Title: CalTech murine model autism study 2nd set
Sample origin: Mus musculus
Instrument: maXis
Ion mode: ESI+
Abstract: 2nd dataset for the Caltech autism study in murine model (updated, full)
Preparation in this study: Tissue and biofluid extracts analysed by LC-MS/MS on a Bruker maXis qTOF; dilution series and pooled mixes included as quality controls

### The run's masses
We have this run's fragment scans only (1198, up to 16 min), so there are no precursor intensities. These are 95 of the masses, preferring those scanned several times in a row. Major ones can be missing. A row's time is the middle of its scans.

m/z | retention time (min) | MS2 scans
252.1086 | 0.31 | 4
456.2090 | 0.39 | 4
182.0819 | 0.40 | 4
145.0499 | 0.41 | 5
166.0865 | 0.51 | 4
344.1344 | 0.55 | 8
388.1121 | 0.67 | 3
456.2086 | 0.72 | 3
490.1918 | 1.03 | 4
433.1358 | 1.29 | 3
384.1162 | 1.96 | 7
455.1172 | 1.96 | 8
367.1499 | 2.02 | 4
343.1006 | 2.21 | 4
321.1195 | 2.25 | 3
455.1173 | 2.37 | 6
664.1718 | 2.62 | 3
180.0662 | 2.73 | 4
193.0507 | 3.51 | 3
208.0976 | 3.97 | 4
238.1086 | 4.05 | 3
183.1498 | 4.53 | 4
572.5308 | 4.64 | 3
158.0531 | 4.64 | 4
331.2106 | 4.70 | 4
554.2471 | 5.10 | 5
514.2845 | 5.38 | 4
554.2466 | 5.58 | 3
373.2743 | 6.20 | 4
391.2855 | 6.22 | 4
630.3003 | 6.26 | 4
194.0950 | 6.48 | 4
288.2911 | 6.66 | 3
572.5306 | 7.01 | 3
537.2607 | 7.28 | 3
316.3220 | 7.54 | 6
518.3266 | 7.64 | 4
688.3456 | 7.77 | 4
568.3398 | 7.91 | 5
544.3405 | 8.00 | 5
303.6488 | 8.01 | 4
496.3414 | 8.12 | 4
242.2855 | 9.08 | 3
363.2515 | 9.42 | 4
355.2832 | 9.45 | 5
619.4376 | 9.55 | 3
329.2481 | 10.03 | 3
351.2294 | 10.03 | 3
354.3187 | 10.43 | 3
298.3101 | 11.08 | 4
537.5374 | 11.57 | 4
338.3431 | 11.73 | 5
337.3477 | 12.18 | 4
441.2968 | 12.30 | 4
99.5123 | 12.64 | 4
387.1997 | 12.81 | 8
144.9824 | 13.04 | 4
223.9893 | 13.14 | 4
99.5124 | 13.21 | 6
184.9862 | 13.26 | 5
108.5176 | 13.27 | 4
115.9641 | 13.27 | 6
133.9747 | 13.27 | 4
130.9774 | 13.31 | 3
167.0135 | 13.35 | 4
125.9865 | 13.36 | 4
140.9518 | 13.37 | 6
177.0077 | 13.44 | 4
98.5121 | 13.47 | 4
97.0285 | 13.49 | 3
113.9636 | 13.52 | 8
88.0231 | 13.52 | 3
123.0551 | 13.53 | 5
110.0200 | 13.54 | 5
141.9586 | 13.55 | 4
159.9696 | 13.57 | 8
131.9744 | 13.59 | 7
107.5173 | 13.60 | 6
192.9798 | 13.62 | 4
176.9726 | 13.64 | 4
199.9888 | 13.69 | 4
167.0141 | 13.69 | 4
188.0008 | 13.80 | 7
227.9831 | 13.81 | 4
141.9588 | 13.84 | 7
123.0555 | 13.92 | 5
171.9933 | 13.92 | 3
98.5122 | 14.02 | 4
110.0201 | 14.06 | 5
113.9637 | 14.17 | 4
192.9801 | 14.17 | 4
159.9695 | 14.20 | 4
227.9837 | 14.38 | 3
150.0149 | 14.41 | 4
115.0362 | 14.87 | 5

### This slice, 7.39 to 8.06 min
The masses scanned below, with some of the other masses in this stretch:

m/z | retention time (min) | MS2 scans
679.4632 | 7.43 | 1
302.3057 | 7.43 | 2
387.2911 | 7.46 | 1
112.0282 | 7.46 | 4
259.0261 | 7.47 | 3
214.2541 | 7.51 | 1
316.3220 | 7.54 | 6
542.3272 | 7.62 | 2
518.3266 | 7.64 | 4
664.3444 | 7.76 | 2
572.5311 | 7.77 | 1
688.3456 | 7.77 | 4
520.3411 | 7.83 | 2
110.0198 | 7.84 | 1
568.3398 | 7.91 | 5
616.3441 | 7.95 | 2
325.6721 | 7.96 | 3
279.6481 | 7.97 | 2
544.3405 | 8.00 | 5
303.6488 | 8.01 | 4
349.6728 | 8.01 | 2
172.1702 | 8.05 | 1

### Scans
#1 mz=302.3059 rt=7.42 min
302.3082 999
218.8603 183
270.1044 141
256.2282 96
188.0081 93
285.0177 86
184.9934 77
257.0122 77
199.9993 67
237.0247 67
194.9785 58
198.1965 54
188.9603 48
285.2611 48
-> Composition C18H40NO2+; not identified further.

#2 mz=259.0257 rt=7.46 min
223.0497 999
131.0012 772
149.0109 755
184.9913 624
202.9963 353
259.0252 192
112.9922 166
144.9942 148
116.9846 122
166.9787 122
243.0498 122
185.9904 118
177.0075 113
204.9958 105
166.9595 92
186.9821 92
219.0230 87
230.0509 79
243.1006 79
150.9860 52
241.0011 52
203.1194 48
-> Likely metal adduct ion. Estimated probability 0.63.

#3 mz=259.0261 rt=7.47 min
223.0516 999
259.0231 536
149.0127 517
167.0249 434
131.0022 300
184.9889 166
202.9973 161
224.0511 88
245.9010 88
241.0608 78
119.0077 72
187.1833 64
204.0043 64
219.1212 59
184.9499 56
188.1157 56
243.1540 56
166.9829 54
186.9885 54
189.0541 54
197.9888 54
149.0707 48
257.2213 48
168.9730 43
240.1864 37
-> Likely metal adduct ion. Estimated probability 0.63.

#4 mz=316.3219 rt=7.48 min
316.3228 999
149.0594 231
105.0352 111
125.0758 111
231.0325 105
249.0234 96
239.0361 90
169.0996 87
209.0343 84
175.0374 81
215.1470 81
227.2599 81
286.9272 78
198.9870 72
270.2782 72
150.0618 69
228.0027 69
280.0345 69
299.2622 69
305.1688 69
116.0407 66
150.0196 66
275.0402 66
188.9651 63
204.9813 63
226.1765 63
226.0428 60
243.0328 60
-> Ion formula probably C19H42NO2+.

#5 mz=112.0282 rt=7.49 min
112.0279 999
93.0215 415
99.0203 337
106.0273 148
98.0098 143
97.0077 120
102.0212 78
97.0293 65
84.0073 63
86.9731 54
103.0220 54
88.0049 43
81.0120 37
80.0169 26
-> No annotation.

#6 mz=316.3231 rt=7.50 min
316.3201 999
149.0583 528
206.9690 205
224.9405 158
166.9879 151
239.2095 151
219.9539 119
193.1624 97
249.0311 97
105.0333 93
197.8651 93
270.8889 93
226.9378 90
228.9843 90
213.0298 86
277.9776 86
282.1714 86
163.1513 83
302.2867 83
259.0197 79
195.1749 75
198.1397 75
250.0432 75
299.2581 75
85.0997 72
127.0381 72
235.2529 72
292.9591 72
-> Ion formula probably C19H42NO2+. A better scan would help confirm this.

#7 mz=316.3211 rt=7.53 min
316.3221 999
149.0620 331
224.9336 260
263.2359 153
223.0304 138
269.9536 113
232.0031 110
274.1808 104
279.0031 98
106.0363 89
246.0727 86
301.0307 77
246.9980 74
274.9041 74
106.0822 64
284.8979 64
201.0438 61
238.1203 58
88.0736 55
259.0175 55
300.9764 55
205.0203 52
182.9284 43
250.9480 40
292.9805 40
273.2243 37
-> Ion formula probably C19H42NO2+. A better scan would help confirm this. Much of the strong signal is not assigned to this ion.

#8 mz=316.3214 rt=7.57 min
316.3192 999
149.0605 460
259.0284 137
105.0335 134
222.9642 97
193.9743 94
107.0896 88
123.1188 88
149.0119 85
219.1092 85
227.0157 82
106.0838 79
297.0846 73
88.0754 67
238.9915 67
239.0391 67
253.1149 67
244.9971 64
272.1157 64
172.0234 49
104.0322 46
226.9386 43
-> Ion formula probably C19H42NO2+.

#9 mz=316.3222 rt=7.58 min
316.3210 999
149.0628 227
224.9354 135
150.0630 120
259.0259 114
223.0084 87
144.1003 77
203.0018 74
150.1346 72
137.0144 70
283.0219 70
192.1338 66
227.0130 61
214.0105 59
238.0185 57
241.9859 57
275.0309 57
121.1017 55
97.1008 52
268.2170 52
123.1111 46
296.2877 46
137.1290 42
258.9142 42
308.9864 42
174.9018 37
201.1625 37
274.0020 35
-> Ion formula probably C19H42NO2+.

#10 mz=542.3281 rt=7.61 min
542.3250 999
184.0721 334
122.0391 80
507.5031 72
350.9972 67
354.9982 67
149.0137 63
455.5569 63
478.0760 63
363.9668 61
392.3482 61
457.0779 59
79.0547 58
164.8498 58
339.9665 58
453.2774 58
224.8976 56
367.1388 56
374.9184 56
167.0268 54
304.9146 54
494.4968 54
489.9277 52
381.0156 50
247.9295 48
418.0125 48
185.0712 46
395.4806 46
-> Ion formula probably C28H49NO7P+. A better scan would help confirm this.

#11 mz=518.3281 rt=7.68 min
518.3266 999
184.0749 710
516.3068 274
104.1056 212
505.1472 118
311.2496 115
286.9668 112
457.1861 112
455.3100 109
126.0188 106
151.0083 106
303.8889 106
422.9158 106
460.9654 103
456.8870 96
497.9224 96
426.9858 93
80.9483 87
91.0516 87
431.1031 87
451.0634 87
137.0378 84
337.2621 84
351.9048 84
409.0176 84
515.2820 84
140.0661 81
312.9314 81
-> Composition C26H49NO7P+; not identified further. A better scan would help confirm this.

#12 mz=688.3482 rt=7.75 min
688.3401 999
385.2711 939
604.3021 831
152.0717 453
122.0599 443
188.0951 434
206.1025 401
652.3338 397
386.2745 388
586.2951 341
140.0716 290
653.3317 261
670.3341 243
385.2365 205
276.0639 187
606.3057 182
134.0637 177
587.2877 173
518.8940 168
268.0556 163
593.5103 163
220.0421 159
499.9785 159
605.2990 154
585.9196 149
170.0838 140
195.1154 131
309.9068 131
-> By mass alone: 152.0717 C8H10NO2+, 140.0716 C7H10NO2+.

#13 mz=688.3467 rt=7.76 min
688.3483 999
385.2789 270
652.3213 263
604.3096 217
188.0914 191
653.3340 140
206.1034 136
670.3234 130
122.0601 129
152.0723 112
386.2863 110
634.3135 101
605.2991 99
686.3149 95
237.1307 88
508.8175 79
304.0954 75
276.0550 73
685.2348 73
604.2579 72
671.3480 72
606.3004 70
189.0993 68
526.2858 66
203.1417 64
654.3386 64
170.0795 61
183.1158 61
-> Ion formula probably C33H55NO12P+. A better scan would help confirm this.

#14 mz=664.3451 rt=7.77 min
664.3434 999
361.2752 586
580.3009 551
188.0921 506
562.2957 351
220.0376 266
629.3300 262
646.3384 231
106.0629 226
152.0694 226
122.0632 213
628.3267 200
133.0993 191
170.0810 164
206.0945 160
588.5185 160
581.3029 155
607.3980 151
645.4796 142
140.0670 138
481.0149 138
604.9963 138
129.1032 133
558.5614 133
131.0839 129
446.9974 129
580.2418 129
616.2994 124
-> Ion formula probably C31H55NO12P+. A better scan would help confirm this. Estimated probability 0.72.
Peak formulas, by exact mass: 664.3434: C31H55NO12P+ (precursor); 646.3384: C31H53NO11P+ (H2O lost); 629.3300: C31H52NO10P+•; 628.3267: C31H51NO10P+ (2 H2O lost); 616.2994: C30H49O11P+•; 361.2752: C23H37O3+; 220.0376: C7H11NO5P+; 206.0945: C8H17NO3P+; 188.0921: C8H14NO4+; 170.0810: C8H12NO3+

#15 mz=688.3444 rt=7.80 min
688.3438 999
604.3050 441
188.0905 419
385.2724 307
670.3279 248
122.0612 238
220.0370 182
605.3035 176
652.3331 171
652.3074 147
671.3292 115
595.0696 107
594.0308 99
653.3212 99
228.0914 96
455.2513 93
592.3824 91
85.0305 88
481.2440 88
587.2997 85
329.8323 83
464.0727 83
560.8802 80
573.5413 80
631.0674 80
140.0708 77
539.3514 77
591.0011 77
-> Ion formula probably C33H55NO12P+. A better scan would help confirm this.

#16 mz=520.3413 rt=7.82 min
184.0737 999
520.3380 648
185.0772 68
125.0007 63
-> Probably LPC 18:2, C26H50NO7P, as [M+H]+. Estimated probability 0.82.
Peak formulas, by exact mass: 520.3380: C26H51NO7P+ (precursor); 184.0737: C5H15NO4P+; 125.0007: C2H6O4P+

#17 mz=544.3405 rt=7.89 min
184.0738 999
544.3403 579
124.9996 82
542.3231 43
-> Likely formula C28H50NO7P ([M+H]+, ion C28H51NO7P+). Estimated probability 0.93. Likely class: Glycerophospholipids.
Peak formulas, by exact mass: 544.3403: C28H51NO7P+ (precursor); 184.0738: C5H15NO4P+; 124.9996: C2H6O4P+

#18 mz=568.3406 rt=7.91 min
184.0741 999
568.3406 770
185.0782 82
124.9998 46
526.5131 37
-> Probably LPC 22:6, C30H50NO7P, as [M+H]+. Estimated probability 0.87.
Peak formulas, by exact mass: 568.3406: C30H51NO7P+ (precursor); 184.0741: C5H15NO4P+; 124.9998: C2H6O4P+

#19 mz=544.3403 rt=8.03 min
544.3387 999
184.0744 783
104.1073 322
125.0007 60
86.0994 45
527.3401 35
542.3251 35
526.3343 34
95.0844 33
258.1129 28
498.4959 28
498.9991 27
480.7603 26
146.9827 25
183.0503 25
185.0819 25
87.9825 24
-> Probably LPC 20:4, C28H50NO7P, as [M+H]+. Estimated probability 0.84.
Peak formulas, by exact mass: 544.3387: C28H51NO7P+ (precursor); 526.3343: C28H49NO6P+ (H2O lost); 184.0744: C5H15NO4P+; 125.0007: C2H6O4P+; 104.1073: C5H14NO+

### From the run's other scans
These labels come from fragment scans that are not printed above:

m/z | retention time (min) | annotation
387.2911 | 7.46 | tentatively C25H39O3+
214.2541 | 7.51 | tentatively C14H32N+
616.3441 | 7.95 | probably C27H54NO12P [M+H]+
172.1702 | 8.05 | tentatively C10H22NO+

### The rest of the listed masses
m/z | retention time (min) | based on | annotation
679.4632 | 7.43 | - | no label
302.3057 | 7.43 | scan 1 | probably C18H40NO2+
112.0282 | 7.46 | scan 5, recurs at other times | no label (perhaps background, or a peak's tail)
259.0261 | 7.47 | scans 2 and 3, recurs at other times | probably a metal adduct ion (perhaps background, or a peak's tail)
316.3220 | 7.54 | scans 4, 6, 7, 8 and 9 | tentatively C19H42NO2+
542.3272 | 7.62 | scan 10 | tentatively C28H49NO7P+
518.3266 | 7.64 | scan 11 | probably C26H49NO7P+
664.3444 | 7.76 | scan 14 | tentatively C31H55NO12P+
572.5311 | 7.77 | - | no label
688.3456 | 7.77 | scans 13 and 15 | tentatively C33H55NO12P+
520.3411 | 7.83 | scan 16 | likely LPC 18:2, C26H50NO7P [M+H]+
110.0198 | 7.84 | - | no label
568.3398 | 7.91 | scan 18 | likely LPC 22:6, C30H50NO7P [M+H]+
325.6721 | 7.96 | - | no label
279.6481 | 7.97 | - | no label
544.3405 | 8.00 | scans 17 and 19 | likely LPC 20:4, C28H50NO7P [M+H]+
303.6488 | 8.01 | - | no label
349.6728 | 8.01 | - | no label